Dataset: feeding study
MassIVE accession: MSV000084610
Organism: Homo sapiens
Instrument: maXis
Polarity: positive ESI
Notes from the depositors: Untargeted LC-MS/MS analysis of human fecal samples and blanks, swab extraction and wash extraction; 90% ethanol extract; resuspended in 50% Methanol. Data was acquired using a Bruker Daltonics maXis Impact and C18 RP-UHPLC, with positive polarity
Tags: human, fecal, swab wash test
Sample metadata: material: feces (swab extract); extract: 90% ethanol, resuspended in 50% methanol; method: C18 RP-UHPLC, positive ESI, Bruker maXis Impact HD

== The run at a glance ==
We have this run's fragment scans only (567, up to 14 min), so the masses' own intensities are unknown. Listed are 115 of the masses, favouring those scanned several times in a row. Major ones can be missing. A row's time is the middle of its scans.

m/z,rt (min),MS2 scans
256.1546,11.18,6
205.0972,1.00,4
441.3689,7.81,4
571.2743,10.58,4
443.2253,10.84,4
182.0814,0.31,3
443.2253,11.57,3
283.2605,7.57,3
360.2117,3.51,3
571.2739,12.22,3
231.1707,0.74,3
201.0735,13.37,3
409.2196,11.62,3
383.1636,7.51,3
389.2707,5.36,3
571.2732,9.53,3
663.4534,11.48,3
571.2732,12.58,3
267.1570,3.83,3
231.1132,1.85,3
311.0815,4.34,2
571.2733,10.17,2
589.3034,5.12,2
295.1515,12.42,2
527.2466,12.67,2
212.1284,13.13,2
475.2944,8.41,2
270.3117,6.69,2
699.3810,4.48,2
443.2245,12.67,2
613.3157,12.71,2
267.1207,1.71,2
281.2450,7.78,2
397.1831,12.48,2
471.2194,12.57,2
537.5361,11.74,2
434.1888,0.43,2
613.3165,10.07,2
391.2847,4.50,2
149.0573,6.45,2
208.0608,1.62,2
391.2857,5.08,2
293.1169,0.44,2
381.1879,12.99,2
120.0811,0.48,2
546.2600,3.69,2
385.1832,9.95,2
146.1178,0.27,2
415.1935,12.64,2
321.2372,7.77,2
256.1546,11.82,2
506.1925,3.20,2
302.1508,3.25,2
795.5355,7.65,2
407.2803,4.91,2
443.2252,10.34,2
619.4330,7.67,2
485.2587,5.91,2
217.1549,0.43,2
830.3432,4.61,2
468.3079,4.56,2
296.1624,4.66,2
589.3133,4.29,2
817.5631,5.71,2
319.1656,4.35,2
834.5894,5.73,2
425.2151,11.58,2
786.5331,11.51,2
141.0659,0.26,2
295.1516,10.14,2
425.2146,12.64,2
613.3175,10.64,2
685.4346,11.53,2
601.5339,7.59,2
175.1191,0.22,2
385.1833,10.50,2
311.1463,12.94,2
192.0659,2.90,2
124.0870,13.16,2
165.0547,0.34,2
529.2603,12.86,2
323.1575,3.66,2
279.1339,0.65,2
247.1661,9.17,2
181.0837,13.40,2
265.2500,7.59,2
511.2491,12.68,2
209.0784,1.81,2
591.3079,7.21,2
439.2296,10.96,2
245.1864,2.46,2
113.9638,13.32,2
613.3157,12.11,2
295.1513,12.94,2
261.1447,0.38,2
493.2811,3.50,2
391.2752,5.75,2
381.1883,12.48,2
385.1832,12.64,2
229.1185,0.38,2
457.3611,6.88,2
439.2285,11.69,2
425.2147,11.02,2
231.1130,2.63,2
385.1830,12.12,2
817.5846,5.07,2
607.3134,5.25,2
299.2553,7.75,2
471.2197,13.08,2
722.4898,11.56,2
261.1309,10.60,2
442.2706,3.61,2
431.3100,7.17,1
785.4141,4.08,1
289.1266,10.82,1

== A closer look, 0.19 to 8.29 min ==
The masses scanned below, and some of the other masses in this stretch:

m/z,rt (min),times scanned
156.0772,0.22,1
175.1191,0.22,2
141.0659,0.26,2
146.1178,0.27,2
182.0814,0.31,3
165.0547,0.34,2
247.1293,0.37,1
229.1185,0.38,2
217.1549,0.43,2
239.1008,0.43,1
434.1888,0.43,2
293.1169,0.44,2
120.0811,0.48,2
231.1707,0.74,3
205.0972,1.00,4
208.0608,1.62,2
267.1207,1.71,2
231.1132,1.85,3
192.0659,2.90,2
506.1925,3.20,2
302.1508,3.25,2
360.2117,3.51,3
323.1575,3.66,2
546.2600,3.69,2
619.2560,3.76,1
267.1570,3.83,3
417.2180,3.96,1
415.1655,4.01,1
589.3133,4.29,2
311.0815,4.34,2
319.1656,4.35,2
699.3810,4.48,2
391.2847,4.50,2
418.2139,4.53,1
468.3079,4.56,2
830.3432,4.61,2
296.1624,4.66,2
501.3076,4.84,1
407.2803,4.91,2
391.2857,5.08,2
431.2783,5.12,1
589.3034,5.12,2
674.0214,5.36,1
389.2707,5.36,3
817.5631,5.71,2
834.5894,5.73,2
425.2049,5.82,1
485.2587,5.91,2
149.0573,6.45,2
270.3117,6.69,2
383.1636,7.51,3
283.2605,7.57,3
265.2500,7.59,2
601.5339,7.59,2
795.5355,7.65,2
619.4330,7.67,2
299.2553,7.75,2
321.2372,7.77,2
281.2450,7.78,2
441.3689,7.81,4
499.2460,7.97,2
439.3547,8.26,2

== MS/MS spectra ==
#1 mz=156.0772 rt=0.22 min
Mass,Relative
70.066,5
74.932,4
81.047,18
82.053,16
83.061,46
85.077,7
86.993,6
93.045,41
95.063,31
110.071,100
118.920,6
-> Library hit: histidine; C6H9N3O2; [M+H]+; NC(Cc1cnc[nH]1)C(=O)O.
Fragment ions:
- 83.061 = C4H7N2+ from *Cc1cnc[nH]1
- 93.045 = C5H5N2+ loss of CH5NO2
- 110.071 = C5H8N3+ histidine immonium

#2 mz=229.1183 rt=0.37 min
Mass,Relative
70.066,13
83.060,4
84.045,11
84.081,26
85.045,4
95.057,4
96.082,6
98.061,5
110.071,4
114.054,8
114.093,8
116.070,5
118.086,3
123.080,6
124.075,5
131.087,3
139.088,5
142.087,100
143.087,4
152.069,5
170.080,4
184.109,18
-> The ion is C10H17N2O4+. (p = 0.99).
Fragment ions:
- 70.066 = C4H8N+ loss of C6H9NO4
- 84.045 = C4H6NO+ loss of C6H11NO3
- 84.081 = C5H10N+ loss of C5H7NO4
- 96.082 = C6H10N+ loss of C4H7NO4
- 98.061 = C5H8NO+ loss of C5H9NO3
- 116.070 = C5H10NO2+ loss of C5H7NO2
- 139.088 = C7H11N2O+ loss of C3H6O3
- 142.087 = C7H12NO2+ loss of C3H5NO2

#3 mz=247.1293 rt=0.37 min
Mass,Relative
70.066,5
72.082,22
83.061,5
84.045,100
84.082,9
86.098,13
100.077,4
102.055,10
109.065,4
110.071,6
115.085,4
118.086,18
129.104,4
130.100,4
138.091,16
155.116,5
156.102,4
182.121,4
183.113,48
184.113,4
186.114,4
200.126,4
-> Ion C10H19N2O5+, likely [M+H]+ of C10H18N2O5; structure open. (p = 0.98).
Possible structures for C10H18N2O5 [M+H]+ (probability):
- 46% H-glu-val-oh, CC(C)C(NC(=O)C(N)CCC(=O)O)C(=O)O
- 6% gamma-glutamylvaline, CC(C)C(NC(=O)CCC(N)C(=O)O)C(=O)O
- 48% something else
Fragment ions:
- 70.066 = C4H8N+ loss of C6H11NO5
- 72.082 = C4H10N+ loss of C6H9NO5
- 83.061 = C4H7N2+ loss of C6H12O5
- 84.045 = C4H6NO+ loss of C6H13NO4
- 84.082 = C5H10N+ loss of C5H9NO5
- 102.055 = C4H8NO2+ loss of C6H11NO3
- 109.065 = C7H9O+ loss of C3H10N2O4
- 118.086 = C5H12NO2+ loss of C5H7NO3
- 183.113 = C9H15N2O2+ loss of CH2O2 + H2O

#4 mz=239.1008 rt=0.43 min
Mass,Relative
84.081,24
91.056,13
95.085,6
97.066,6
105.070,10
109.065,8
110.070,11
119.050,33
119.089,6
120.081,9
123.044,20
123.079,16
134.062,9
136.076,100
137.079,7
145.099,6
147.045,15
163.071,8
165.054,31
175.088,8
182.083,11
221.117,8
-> Ion C9H16N2NaO4+, likely [M+Na]+ of C9H16N2O4; structure open. Another ion of the same compound would help confirm this. (p = 0.88).
Fragment ions:
- 84.081 = C5H10N+ loss of C4H6NNaO4
- 105.070 = C8H9+
- 109.065 = C7H9O+ loss of C2H7N2NaO3
- 119.050 = C8H7O+
- 120.081 = C8H10N+
- 136.076 = C8H10NO+
- 147.045 = C9H7O2+
- 163.071 = C5H11N2O4+ loss of C4H5Na

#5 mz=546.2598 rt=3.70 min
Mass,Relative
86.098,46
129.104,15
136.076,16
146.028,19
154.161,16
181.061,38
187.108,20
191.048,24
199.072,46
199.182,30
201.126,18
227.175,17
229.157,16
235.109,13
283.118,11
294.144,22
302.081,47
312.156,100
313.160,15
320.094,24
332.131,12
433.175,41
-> Best ion formula, uncertain: C23H40N5O8S+. (p = 0.87).
Fragment ions:
- 136.076 = C8H10NO+
- 146.028 = C5H8NO2S+
- 181.061 = C8H9N2O3+
- 187.108 = C8H15N2O3+
- 199.072 = C8H11N2O4+
- 201.126 = C12H15N3+•
- 227.175 = C12H23N2O2+
- 229.157 = C14H19N3+•
- 235.109 = C12H15N2O3+
- 302.081 = C11H16N3O5S+
- 312.156 = C14H22N3O5+
- 320.094 = C13H20O7S+•
- 332.131 = C15H24O6S+•
- 433.175 = C17H29N4O7S+ loss of C6H11NO

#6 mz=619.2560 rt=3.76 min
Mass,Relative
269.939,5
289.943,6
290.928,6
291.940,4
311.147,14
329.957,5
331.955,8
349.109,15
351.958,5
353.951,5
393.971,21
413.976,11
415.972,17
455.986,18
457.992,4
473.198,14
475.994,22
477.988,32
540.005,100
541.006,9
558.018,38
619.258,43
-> Best ion formula, uncertain: C26H44NaO15+. Much of the strong signal is not assigned to this ion.

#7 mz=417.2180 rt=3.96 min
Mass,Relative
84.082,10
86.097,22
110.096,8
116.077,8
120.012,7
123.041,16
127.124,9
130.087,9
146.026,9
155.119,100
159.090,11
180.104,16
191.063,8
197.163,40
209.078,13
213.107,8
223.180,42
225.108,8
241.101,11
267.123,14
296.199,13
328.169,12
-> Small ions: 155.119 C8H15N2O+, 127.124 C7H15N2+, 110.096 C7H12N+, 86.097 C5H12N+.

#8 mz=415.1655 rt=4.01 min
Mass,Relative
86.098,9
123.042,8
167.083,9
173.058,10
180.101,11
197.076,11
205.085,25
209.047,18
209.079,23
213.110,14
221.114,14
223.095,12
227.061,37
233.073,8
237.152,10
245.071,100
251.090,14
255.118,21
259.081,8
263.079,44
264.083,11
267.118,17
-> Not annotated.

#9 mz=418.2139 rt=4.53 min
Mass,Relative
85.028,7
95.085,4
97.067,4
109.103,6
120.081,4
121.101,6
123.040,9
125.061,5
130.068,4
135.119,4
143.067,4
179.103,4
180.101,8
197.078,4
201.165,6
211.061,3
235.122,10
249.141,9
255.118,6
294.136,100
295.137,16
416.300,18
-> Small ions: 121.101 C9H13+, 85.028 C4H5O2+.

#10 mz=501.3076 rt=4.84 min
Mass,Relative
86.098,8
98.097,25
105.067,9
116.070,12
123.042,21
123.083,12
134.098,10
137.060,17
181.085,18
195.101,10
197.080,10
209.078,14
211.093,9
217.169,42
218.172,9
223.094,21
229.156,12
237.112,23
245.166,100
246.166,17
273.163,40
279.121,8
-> Small ions: 116.070 C5H10NO2+, 98.097 C6H12N+.

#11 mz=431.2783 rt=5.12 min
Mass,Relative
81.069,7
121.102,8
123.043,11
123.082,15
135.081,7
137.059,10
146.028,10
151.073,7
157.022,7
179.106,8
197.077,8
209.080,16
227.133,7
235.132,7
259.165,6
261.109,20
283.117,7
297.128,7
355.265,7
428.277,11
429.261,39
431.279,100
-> Small ions: 135.081 C9H11O+, 121.102 C9H13+, 81.069 C6H9+.

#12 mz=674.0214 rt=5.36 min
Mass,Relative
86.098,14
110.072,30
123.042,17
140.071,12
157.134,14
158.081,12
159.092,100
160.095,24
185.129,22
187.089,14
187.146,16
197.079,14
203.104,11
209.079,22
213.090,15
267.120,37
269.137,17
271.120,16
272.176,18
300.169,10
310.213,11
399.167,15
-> Small ions: 157.134 C8H17N2O+, 140.071 C7H10NO2+.

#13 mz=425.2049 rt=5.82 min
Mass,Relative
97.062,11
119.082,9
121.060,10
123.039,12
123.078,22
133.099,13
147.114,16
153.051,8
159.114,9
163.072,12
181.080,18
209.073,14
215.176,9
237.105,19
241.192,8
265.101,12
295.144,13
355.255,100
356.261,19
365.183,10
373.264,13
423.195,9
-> Precursor loses C2H4O2 to 365.183. Small ions: 119.082 C4H11N2O2+.

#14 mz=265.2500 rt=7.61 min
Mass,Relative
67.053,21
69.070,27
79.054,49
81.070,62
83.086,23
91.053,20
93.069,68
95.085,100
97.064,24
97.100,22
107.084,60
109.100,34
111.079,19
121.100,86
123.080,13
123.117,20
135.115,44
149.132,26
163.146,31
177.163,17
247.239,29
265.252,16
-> Precursor loses H2O to 247.239. Small ions: 95.085 C7H11+, 79.054 C6H7+.

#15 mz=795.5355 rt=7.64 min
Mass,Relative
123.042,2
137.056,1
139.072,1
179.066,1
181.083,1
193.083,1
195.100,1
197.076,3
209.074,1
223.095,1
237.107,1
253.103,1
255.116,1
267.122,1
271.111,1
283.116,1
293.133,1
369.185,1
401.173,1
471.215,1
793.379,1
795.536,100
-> Unassigned.

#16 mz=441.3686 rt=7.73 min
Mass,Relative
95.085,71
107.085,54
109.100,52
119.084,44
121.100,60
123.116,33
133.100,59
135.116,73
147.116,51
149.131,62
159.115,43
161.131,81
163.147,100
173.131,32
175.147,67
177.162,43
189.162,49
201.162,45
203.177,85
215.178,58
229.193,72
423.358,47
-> Precursor loses H2O to 423.358. Small ions: 95.085 C7H11+.

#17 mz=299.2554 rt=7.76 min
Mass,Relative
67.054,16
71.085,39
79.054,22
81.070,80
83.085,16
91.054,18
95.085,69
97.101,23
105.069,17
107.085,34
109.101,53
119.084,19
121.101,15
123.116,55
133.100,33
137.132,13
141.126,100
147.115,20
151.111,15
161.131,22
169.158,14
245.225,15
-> Small ions: 97.101 C7H13+, 95.085 C7H11+, 91.054 C7H7+, 81.070 C6H9+, 79.054 C6H7+, 71.085 C5H11+, 67.054 C5H7+.

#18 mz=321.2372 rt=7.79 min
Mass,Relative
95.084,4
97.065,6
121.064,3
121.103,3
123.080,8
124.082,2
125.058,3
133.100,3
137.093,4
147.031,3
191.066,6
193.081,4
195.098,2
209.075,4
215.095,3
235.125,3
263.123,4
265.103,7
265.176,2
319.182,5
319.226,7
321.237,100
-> Small ions: 97.065 C6H9O+.

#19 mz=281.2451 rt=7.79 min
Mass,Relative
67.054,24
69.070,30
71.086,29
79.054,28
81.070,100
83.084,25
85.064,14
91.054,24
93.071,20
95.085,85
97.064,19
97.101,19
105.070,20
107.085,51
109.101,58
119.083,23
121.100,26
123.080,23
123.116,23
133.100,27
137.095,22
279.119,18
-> Small ions: 109.101 C8H13+, 107.085 C8H11+, 97.101 C7H13+, 81.070 C6H9+, 79.054 C6H7+, 71.086 C5H11+, 69.070 C5H9+, 67.054 C5H7+.

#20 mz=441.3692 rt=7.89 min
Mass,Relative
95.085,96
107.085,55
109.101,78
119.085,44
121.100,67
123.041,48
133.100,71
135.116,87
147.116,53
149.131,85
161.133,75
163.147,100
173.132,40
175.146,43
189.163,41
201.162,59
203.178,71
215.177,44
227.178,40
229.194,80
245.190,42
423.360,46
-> Precursor loses H2O to 423.360. Small ions: 161.133 C12H17+, 147.116 C11H15+, 119.085 C9H11+, 109.101 C8H13+, 107.085 C8H11+, 95.085 C7H11+.

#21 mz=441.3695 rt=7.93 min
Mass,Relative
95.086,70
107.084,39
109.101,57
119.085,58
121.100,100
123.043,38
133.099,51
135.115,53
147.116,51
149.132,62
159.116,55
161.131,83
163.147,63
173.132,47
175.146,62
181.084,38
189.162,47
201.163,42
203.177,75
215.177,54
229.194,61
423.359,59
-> Precursor loses H2O to 423.359. Small ions: 173.132 C13H17+, 149.132 C11H17+, 121.100 C9H13+, 119.085 C9H11+, 109.101 C8H13+, 95.086 C7H11+.

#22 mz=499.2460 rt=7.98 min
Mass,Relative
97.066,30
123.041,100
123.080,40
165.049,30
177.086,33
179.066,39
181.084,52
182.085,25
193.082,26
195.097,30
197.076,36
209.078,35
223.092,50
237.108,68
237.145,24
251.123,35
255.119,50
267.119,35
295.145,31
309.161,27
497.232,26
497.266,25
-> Small ions: 97.066 C6H9O+.

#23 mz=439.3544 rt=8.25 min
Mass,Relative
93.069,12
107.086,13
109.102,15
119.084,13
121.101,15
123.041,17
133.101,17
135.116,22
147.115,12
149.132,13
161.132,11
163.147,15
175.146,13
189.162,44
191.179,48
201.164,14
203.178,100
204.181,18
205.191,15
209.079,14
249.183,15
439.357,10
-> Small ions: 161.132 C12H17+, 149.132 C11H17+, 133.101 C10H13+, 121.101 C9H13+, 109.102 C8H13+, 107.086 C8H11+, 93.069 C7H9+.

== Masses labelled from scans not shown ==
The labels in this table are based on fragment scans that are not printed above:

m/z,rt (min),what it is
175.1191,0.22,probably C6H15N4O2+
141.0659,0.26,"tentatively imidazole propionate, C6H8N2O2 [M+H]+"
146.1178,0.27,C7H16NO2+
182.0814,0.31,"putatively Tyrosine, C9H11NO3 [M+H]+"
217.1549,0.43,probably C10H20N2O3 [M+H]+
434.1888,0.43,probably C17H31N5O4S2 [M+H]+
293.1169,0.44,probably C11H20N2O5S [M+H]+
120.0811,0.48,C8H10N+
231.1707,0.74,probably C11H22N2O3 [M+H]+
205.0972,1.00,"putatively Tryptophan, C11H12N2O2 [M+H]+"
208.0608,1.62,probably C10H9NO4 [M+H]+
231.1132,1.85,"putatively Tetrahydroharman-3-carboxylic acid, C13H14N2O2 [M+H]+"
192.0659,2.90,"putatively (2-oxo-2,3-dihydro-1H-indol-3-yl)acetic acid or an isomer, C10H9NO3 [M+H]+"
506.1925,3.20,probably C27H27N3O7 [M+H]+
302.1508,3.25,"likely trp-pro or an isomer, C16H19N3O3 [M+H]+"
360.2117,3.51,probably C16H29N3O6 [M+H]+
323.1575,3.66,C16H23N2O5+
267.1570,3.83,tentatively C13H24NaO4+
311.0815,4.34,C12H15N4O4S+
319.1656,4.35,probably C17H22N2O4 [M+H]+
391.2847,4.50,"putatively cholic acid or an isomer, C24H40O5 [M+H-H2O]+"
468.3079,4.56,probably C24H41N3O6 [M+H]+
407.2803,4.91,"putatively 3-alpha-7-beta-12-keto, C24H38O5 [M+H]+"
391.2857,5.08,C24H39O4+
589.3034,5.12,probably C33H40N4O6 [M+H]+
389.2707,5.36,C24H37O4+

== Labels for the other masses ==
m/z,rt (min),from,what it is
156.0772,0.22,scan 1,"putatively histidine, C6H9N3O2 [M+H]+"
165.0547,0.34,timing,probably [M+H-NH3]+ of the molecule that gives 182.0814 (putatively Tyrosine)
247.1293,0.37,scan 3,probably C10H18N2O5 [M+H]+
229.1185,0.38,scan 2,C10H17N2O4+
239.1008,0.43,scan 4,probably C9H16N2O4 [M+Na]+
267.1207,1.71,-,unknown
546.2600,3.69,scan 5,tentatively C23H40N5O8S+
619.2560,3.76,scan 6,tentatively C26H44NaO15+ (the spectrum may be mixed)
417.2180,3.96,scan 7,unknown
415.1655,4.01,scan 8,unknown
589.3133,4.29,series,"probably a PEG-type polymer or detergent, in a series with steps of C2H4O"
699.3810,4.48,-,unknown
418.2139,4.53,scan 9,unknown
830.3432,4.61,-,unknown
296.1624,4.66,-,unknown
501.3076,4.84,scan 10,unknown
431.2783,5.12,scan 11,unknown
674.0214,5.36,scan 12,unknown
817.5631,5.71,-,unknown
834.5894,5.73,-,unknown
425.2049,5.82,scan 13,unknown
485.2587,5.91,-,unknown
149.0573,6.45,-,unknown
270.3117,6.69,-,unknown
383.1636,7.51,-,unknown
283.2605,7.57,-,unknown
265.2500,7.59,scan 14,unknown
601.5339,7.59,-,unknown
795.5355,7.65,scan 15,unknown
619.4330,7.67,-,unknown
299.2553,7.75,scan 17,unknown
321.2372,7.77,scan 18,unknown
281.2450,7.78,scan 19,unknown
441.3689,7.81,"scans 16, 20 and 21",unknown
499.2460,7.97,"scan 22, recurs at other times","unknown (perhaps background, or a peak's tail)"
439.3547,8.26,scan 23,unknown

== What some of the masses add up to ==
- At 0.31 min, 2 masses probably come from one molecule, putatively Tyrosine (C9H11NO3): 182.0814 [M+H]+ and 165.0547 [M+H-NH3]+.